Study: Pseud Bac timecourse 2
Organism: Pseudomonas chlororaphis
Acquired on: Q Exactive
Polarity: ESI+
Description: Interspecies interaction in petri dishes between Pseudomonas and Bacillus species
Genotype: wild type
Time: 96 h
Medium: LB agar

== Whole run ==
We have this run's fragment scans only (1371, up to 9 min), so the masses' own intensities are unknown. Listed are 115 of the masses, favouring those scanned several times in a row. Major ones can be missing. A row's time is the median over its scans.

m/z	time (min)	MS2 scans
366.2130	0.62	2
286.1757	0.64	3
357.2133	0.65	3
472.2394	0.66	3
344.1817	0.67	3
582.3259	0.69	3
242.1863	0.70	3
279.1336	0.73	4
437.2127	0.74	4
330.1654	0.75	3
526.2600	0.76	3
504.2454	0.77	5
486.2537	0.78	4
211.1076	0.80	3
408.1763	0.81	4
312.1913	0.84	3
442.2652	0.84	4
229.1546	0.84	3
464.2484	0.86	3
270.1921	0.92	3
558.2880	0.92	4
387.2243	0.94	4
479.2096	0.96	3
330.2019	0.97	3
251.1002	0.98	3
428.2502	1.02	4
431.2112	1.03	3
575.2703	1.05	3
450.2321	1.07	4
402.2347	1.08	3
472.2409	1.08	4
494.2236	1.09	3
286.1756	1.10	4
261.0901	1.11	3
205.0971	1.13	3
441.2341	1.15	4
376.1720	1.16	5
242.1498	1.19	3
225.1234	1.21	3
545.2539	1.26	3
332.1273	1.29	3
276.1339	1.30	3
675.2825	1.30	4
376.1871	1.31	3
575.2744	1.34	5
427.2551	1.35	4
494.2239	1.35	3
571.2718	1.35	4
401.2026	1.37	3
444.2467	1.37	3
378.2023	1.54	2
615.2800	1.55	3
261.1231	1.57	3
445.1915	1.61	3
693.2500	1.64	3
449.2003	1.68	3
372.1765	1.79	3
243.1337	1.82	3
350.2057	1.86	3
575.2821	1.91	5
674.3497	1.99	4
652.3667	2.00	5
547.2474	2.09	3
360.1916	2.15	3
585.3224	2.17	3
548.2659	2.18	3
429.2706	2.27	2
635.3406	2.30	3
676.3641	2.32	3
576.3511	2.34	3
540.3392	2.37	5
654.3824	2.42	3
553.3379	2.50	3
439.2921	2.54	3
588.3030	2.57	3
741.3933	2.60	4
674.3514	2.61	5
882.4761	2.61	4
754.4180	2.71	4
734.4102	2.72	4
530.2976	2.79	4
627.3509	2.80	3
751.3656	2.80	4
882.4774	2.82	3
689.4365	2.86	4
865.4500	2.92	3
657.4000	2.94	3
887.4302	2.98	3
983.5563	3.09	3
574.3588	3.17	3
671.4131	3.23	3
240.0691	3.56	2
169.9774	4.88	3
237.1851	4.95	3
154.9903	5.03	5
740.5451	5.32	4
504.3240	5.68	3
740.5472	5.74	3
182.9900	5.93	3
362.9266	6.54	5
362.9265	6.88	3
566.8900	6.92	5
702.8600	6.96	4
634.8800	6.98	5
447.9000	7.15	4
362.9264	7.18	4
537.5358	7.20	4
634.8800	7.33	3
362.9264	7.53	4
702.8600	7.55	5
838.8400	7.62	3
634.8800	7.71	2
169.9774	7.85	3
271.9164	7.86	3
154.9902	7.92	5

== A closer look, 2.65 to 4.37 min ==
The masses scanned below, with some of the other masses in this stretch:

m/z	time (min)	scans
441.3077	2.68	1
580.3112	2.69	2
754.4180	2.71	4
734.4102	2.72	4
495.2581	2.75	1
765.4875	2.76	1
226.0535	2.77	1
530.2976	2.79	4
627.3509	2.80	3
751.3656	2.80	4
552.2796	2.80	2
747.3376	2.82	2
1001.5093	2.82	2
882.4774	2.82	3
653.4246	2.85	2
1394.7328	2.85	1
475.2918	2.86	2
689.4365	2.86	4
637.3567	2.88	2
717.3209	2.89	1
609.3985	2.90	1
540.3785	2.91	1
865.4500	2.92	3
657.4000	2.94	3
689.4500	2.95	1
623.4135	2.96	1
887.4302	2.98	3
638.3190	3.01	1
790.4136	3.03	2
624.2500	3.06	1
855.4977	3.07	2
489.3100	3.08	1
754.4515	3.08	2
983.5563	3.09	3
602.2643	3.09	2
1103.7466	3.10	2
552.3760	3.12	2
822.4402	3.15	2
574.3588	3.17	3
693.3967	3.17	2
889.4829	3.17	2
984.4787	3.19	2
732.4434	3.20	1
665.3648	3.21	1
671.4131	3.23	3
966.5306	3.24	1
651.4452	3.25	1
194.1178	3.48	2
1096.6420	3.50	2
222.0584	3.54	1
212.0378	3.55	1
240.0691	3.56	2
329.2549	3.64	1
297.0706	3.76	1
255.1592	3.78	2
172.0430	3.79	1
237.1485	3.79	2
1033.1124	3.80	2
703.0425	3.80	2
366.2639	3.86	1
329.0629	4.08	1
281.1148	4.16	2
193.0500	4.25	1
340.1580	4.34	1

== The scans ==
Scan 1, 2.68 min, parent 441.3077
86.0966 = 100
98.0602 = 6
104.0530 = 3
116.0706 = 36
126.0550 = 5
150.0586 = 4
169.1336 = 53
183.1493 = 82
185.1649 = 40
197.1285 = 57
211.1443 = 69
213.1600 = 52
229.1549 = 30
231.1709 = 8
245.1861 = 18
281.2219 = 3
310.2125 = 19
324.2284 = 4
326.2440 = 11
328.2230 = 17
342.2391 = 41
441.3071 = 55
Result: C22H41N4O5+; most likely C22H40N4O5 as [M+H]+. No structure assigned.
Assigned peaks: 441.3071 precursor; 342.2391 C17H32N3O4+ loss of C5H9NO; 328.2230 C16H30N3O4+; 326.2440 C17H32N3O3+; 324.2284 C17H30N3O3+; 310.2125 C16H28N3O3+; 245.1861 C12H25N2O3+; 231.1709 C11H23N2O3+; 229.1549 C11H21N2O3+; 213.1600 C11H21N2O2+; 211.1443 C11H19N2O2+; 197.1285 C10H17N2O2+; 185.1649 C10H21N2O+; 183.1493 C10H19N2O+; 169.1336 C9H17N2O+; 126.0550 C6H8NO2+; 116.0706 C5H10NO2+; 98.0602 C5H8NO+; 86.0966 C5H12N+

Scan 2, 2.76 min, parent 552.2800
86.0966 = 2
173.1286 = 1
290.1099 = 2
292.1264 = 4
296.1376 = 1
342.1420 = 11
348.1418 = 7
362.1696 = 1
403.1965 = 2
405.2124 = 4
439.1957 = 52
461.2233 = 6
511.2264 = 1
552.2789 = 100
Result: C27H39N5NaO6+; most likely C27H39N5O6 as [M+Na]+. No structure assigned. Likely class: Polypeptides.
Assigned peaks: 552.2789 precursor; 461.2233 C20H32N5NaO6+•
Structure candidates for C27H39N5O6 [M+Na]+, most likely first: 0.21 CCC(C)C(NC(=O)C1CCCN1C(=O)CNC(=O)C1CCCN1C(=O)C(N)Cc1ccccc1)C(=O)O; 0.08 CC(C)CC(NC(=O)C1CCCN1C(=O)CNC(=O)C1CCCN1C(=O)C(N)Cc1ccccc1)C(=O)O (in silico); 0.71 something else

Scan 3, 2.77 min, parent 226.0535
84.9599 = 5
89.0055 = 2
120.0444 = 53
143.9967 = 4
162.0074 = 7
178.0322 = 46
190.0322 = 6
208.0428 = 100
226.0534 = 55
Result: C10H12NO3S+; most likely C10H11NO3S as [M+H]+. No structure assigned.
Assigned peaks: 226.0534 precursor; 208.0428 C10H10NO2S+ loss of H2O; 190.0322 C10H8NOS+ loss of 2 H2O; 178.0322 C9H8NOS+ loss of CH4O2; 120.0444 C7H6NO+
Structure candidates for C10H11NO3S [M+H]+, most likely first: 0.05 OCC1N=C(c2ccccc2O)SC1O (in silico); 0.04 Oc1ccccc1C1=NC(C(O)O)CS1 (in silico); 0.03 OCC1(O)CSC(c2ccccc2O)=N1 (in silico); 0.88 something else

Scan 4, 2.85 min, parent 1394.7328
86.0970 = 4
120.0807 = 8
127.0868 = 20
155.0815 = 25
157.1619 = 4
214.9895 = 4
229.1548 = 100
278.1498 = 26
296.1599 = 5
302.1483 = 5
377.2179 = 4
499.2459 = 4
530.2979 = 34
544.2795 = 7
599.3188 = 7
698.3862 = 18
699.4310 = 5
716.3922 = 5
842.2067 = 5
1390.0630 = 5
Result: Fragments with one fitting formula: 155.0815 C7H11N2O2+, 127.0868 C6H11N2O+, 120.0807 C8H10N+. No formula scored well. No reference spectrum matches.

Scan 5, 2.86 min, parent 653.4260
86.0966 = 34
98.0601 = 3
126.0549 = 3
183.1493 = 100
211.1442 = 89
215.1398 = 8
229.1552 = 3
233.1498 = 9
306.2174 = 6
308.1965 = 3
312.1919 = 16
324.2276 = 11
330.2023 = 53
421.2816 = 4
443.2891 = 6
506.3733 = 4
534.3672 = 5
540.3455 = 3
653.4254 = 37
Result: C32H57N6O8+; most likely C32H56N6O8 as [M+H]+. No structure assigned. Likely class: Polypeptides.
Assigned peaks: 653.4254 precursor; 330.2023 C15H28N3O5+; 324.2276 C17H30N3O3+; 312.1919 C15H26N3O4+; 306.2174 C17H28N3O2+; 233.1498 C10H21N2O4+; 215.1398 C10H19N2O3+; 211.1442 C11H19N2O2+; 183.1493 C10H19N2O+; 86.0966 C5H12N+

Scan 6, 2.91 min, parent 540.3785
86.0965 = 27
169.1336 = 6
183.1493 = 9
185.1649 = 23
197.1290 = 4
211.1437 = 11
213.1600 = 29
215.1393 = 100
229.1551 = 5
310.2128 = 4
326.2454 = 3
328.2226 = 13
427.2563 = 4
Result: C27H50N5O6+; most likely C27H49N5O6 as [M+H]+. No structure assigned.
Assigned peaks: 328.2226 C16H30N3O4+; 310.2128 C16H28N3O3+; 229.1551 C11H21N2O3+; 215.1393 C10H19N2O3+; 213.1600 C11H21N2O2+; 211.1437 C11H19N2O2+; 197.1290 C10H17N2O2+; 185.1649 C10H21N2O+; 183.1493 C10H19N2O+; 169.1336 C9H17N2O+; 86.0965 C5H12N+

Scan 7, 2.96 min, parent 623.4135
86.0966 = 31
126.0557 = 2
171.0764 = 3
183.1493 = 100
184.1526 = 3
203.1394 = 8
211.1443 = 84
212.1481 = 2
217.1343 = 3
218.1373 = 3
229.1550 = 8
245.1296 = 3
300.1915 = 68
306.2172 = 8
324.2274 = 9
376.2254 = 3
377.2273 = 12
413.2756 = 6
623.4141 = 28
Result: C31H55N6O7+; most likely C31H54N6O7 as [M+H]+. No structure assigned.
Assigned peaks: 623.4141 precursor; 413.2756 C20H37N4O5+; 377.2273 C17H33N2O7+; 324.2274 C17H30N3O3+; 306.2172 C17H28N3O2+; 300.1915 C14H26N3O4+; 229.1550 C11H21N2O3+; 211.1443 C11H19N2O2+; 203.1394 C9H19N2O3+; 183.1493 C10H19N2O+; 86.0966 C5H12N+

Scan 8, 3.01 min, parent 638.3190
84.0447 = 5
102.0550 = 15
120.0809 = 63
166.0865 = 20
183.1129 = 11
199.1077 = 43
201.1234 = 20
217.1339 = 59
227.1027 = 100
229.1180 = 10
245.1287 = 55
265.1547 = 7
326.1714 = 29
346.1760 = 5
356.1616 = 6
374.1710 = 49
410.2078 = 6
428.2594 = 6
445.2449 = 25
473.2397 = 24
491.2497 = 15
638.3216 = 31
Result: C33H44N5O8+; most likely C33H43N5O8 as [M+H]+. No structure assigned.
Assigned peaks: 638.3216 precursor; 491.2497 C24H35N4O7+; 473.2397 C24H33N4O6+; 445.2449 C23H33N4O5+; 428.2594 C29H34NO2+; 410.2078 C23H28N3O4+; 374.1710 C19H24N3O5+; 356.1616 C19H22N3O4+; 346.1760 C18H24N3O4+; 326.1714 C15H24N3O5+; 265.1547 C14H21N2O3+; 245.1287 C14H17N2O2+; 229.1180 C10H17N2O4+; 227.1027 C10H15N2O4+; 217.1339 C13H17N2O+; 201.1234 C9H17N2O3+; 199.1077 C9H15N2O3+; 183.1129 C9H15N2O2+; 166.0865 C9H12NO2+; 120.0809 C8H10N+; 102.0550 C4H8NO2+; 84.0447 C4H6NO+

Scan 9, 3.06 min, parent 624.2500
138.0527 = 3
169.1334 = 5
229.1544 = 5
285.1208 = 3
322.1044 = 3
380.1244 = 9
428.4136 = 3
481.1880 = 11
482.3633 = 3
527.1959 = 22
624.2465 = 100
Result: C29H39N5NaO7S+; most likely C29H39N5O7S as [M+Na]+. No structure assigned.
Assigned peaks: 624.2465 precursor; 481.1880 C23H30N4NaO4S+; 229.1544 C11H21N2O3+; 169.1334 C9H17N2O+; 138.0527 C5H9NNaO2+
Structure candidates for C29H39N5O7S [M+Na]+, most likely first: 0.18 CSCCC(NC(=O)C1CCC(=O)N1)C(=O)N1CCCC1C(=O)NC(Cc1ccccc1)C(=O)N1CCCC1C(=O)O (in silico); 0.82 something else

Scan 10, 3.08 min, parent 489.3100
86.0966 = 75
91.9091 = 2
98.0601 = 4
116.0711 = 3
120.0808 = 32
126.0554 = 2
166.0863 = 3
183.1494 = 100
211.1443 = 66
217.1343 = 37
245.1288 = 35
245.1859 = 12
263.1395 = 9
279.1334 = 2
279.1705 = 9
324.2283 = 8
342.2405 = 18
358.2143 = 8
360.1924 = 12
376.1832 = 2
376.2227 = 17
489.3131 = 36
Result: C26H41N4O5+; most likely C26H40N4O5 as [M+H]+. No structure assigned. Likely class: Polypeptides.
Assigned peaks: 489.3131 precursor; 376.2227 C20H30N3O4+; 360.1924 C19H26N3O4+; 324.2283 C17H30N3O3+; 279.1705 C15H23N2O3+; 263.1395 C14H19N2O3+; 245.1859 C12H25N2O3+; 245.1288 C14H17N2O2+; 217.1343 C13H17N2O+; 211.1443 C11H19N2O2+; 183.1494 C10H19N2O+; 120.0808 C8H10N+; 86.0966 C5H12N+

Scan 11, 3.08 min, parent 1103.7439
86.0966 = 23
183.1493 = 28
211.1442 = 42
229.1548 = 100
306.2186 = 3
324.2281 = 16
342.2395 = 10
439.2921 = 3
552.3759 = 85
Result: Ion formula C56H99N10O12+; adduct and structure open.
Assigned peaks: 324.2281 C17H30N3O3+; 229.1548 C11H21N2O3+; 211.1442 C11H19N2O2+; 183.1493 C10H19N2O+; 86.0966 C5H12N+

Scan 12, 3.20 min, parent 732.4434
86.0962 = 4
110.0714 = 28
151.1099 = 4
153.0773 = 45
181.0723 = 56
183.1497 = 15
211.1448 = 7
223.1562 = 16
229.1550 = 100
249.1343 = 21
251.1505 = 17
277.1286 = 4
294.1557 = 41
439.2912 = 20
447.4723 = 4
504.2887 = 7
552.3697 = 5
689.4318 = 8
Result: Tentative composition C35H58N9O8+.
Assigned peaks: 689.4318 C34H57N8O7+ loss of HNCO; 504.2887 C19H38N9O7+; 251.1505 C12H19N4O2+; 229.1550 C11H21N2O3+; 223.1562 C11H19N4O+; 211.1448 C11H19N2O2+; 183.1497 C10H19N2O+; 181.0723 C7H9N4O2+; 153.0773 C6H9N4O+; 110.0714 C5H8N3+; 86.0962 C5H12N+

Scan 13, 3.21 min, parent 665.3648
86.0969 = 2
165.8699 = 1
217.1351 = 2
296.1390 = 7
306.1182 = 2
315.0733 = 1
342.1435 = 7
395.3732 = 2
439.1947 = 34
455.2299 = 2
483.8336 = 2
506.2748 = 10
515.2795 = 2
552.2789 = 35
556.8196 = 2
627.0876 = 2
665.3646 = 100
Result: C33H50N6NaO7+; most likely C33H50N6O7 as [M+Na]+. No structure assigned. Likely class: Polypeptides.
Assigned peaks: 665.3646 precursor; 552.2789 C27H39N5NaO6+; 306.1182 C11H17N5NaO4+; 296.1390 C17H18N3O2+; 86.0969 C5H12N+

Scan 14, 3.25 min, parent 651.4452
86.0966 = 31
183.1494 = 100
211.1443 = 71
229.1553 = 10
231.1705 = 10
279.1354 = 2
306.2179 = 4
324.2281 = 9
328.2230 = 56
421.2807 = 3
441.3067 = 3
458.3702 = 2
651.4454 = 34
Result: Ion formula C33H59N6O7+; adduct and structure open.
Assigned peaks: 651.4454 precursor; 328.2230 C16H30N3O4+; 324.2281 C17H30N3O3+; 231.1705 C11H23N2O3+; 229.1553 C11H21N2O3+; 211.1443 C11H19N2O2+; 183.1494 C10H19N2O+; 86.0966 C5H12N+

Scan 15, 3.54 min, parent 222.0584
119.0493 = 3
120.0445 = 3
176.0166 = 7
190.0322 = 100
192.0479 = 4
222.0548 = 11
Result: Ion formula C11H12NO2S+; adduct and structure open.
Assigned peaks: 190.0322 C10H8NOS+ loss of CH4O; 176.0166 C9H6NOS+ loss of C2H6O

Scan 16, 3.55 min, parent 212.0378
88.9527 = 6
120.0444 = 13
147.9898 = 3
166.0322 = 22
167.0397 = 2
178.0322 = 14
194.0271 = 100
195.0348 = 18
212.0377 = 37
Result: C9H10NO3S+; most likely C9H9NO3S as [M+H]+. No structure assigned.
Assigned peaks: 212.0377 precursor; 195.0348 C9H9NO2S+•; 194.0271 C9H8NO2S+ loss of H2O; 166.0322 C8H8NOS+ loss of CH2O2; 120.0444 C7H6NO+ loss of C2H4O2S

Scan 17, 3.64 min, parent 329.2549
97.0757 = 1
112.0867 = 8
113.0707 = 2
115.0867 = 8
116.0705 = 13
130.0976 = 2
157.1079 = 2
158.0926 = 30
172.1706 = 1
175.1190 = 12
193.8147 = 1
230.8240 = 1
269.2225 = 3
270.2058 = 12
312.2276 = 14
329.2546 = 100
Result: C16H33N4O3+; most likely C16H32N4O3 as [M+H]+. No structure assigned. Likely class: Carboxylic acids and derivatives.
Assigned peaks: 329.2546 precursor; 312.2276 C16H30N3O3+ loss of NH3; 270.2058 C15H28NO3+ loss of CH5N3; 269.2225 C15H29N2O2+ loss of CH4N2O; 175.1190 C6H15N4O2+; 172.1706 C10H22NO+; 158.0926 C6H12N3O2+; 157.1079 C6H13N4O+; 130.0976 C5H12N3O+; 116.0705 C5H10NO2+; 115.0867 C5H11N2O+; 113.0707 C5H9N2O+; 112.0867 C5H10N3+

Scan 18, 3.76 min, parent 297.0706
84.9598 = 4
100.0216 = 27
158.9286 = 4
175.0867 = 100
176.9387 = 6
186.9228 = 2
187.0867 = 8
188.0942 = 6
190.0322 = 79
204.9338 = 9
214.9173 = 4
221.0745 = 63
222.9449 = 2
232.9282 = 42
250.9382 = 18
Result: Candidate ion formulas, none certain: C16H13N2O2S+, score 0.18. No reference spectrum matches.

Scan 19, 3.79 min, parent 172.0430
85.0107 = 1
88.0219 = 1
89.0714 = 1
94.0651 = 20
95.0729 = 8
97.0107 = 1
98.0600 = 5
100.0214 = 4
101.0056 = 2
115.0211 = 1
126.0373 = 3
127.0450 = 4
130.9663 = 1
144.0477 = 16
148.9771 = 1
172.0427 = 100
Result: Ion formula C7H10NO2S+; adduct and structure open.
Assigned peaks: 172.0427 precursor; 144.0477 C6H10NOS+ loss of CO; 126.0373 C6H8NS+ loss of CH2O2; 115.0211 C5H7OS+ loss of C2H3NO; 101.0056 C4H5OS+ loss of C3H5NO; 100.0214 C4H6NS+ loss of C3H4O2; 98.0600 C5H8NO+ loss of C2H2OS; 94.0651 C6H8N+ loss of CH2O2S

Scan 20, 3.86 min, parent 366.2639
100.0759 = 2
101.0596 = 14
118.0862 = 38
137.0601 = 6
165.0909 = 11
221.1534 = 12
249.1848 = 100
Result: Ion formula C21H36NO4+; adduct and structure open.
Assigned peaks: 249.1848 C16H25O2+; 221.1534 C14H21O2+; 165.0909 C10H13O2+; 137.0601 C8H9O2+; 118.0862 C5H12NO2+; 101.0596 C5H9O2+

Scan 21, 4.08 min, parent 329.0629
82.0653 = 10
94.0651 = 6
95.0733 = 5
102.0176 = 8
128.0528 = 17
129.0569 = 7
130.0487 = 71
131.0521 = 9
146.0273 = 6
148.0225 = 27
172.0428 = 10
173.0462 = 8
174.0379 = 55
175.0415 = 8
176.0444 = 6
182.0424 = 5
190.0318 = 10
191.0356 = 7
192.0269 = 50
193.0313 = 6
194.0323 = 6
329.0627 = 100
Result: Fragments with one fitting formula: 94.0651 C6H8N+, 82.0653 C5H8N+. No formula scored well. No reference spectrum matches.

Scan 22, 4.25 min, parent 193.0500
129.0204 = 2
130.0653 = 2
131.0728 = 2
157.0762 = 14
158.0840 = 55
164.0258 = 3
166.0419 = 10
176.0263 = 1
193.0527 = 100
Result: C10H10ClN2+; most likely C10H9ClN2 as [M+H]+. No structure assigned.
Assigned peaks: 193.0527 precursor; 166.0419 C9H9ClN+ loss of HCN; 164.0258 C9H7ClN+ loss of CH3N; 158.0840 C10H10N2+•; 157.0762 C10H9N2+ loss of HCl; 130.0653 C9H8N+ loss of CH2ClN

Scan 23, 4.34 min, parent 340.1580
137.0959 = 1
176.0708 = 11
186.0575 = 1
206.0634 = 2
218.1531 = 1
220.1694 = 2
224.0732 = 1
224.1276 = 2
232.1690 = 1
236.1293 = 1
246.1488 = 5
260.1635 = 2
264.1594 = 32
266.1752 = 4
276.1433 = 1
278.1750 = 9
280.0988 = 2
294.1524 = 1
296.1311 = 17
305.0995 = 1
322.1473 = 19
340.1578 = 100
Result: Tentative composition C17H26NO4S+.
Assigned peaks: 340.1578 precursor; 322.1473 C17H24NO3S+ loss of H2O; 296.1311 C15H22NO3S+ loss of C2H4O; 294.1524 C16H24NO2S+ loss of CH2O2; 278.1750 C16H24NO3+ loss of CH2OS; 266.1752 C15H24NO3+ loss of C2H2OS; 264.1594 C15H22NO3+ loss of C2H4OS; 260.1635 C16H22NO2+ loss of CH4O2S; 246.1488 C15H20NO2+ loss of C2H6O2S; 224.1276 C12H18NO3+; 220.1694 C14H22NO+; 206.0634 C11H12NOS+; 176.0708 C10H10NO2+

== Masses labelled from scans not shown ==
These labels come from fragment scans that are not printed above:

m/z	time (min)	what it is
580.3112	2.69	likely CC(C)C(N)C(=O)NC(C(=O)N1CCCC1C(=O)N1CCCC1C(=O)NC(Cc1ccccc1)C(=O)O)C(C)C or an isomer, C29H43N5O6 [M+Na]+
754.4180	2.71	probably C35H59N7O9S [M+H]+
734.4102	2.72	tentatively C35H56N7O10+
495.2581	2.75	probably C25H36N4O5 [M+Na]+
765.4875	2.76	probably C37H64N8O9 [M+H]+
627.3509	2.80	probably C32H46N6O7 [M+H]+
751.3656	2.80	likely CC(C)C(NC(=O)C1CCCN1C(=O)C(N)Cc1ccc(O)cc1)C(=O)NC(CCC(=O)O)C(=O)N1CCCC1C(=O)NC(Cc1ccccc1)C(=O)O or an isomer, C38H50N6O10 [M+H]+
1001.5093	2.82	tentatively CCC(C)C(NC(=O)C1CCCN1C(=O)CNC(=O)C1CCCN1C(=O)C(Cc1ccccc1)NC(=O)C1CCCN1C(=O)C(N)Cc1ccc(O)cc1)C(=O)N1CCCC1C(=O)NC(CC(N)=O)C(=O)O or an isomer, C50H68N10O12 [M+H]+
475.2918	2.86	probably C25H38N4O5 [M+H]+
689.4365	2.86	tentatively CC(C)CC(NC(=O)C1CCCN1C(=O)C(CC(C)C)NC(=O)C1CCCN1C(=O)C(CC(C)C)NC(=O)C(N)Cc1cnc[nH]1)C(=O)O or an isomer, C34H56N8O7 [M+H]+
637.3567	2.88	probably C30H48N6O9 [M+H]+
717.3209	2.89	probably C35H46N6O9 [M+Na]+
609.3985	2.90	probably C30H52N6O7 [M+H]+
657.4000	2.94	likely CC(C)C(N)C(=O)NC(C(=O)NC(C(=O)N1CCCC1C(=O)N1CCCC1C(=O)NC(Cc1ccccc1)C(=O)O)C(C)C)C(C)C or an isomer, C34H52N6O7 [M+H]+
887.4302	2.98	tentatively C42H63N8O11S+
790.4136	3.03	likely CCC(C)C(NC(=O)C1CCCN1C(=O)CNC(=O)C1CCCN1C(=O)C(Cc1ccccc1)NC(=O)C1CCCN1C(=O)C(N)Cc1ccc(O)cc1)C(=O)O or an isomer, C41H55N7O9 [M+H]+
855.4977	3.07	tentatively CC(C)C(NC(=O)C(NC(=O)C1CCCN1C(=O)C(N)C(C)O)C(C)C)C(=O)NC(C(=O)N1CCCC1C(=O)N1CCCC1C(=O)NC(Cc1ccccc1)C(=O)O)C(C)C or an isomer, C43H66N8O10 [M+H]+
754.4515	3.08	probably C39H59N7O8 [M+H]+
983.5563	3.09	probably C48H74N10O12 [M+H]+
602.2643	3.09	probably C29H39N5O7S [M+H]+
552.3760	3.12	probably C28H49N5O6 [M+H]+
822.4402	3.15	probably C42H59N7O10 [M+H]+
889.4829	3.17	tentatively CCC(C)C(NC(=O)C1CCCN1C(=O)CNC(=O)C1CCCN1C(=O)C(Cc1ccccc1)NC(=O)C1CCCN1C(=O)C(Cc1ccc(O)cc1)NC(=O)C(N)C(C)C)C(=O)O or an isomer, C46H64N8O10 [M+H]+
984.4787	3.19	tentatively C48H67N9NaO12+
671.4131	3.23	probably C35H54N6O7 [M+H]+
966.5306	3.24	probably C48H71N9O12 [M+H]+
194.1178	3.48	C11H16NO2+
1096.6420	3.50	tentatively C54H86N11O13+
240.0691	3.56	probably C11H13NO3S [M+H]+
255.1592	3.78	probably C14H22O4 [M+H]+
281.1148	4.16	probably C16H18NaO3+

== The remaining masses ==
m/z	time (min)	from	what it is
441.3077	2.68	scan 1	probably C22H40N4O5 [M+H]+
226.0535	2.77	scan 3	probably C10H11NO3S [M+H]+
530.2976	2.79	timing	probably [M+H]+ of the molecule that gives 552.2796 (C27H39N5O6)
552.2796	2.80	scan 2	probably C27H39N5O6 [M+Na]+
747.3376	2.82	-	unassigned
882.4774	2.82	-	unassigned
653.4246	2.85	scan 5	probably C32H56N6O8 [M+H]+
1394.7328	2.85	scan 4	unassigned
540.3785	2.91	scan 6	probably C27H49N5O6 [M+H]+
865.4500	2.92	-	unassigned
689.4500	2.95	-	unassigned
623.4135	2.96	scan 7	probably C31H54N6O7 [M+H]+
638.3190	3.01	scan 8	probably C33H43N5O8 [M+H]+
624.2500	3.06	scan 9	probably C29H39N5O7S [M+Na]+
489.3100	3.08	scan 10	probably C26H40N4O5 [M+H]+
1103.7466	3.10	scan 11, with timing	probably [2M+H]+ of the molecule that gives 552.3760 (C28H49N5O6)
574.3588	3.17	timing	probably [M+Na]+ of the molecule that gives 552.3760 (C28H49N5O6)
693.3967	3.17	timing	probably [M+Na]+ of the molecule that gives 671.4131 (C35H54N6O7)
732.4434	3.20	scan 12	tentatively C35H58N9O8+
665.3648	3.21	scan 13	probably C33H50N6O7 [M+Na]+
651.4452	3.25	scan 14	C33H59N6O7+
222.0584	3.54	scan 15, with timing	probably [M+H-H2O]+ of the molecule that gives 240.0691 (C11H13NO3S)
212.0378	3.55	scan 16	probably C9H9NO3S [M+H]+
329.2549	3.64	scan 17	probably C16H32N4O3 [M+H]+
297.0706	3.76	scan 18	unassigned
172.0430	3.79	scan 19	C7H10NO2S+
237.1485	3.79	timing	probably [M+H-H2O]+ of the molecule that gives 255.1592 (C14H22O4)
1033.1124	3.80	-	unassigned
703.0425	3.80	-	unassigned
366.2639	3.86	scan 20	C21H36NO4+
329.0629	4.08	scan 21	unassigned
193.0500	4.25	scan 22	probably C10H9ClN2 [M+H]+
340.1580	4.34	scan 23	tentatively C17H26NO4S+

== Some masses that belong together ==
- At 2.80 min, 2 masses probably come from one molecule, C27H39N5O6: 552.2796 [M+Na]+ and 530.2976 [M+H]+.
- At 3.12 min, 3 masses probably come from one molecule, C28H49N5O6: 552.3760 [M+H]+, 574.3588 [M+Na]+ and 1103.7466 [2M+H]+.
- At 3.23 min, 2 masses probably come from one molecule, C35H54N6O7: 671.4131 [M+H]+ and 693.3967 [M+Na]+.
- At 3.56 min, 2 masses probably come from one molecule, C11H13NO3S: 240.0691 [M+H]+ and 222.0584 [M+H-H2O]+.
- At 3.78 min, 2 masses probably come from one molecule, C14H22O4: 255.1592 [M+H]+ and 237.1485 [M+H-H2O]+.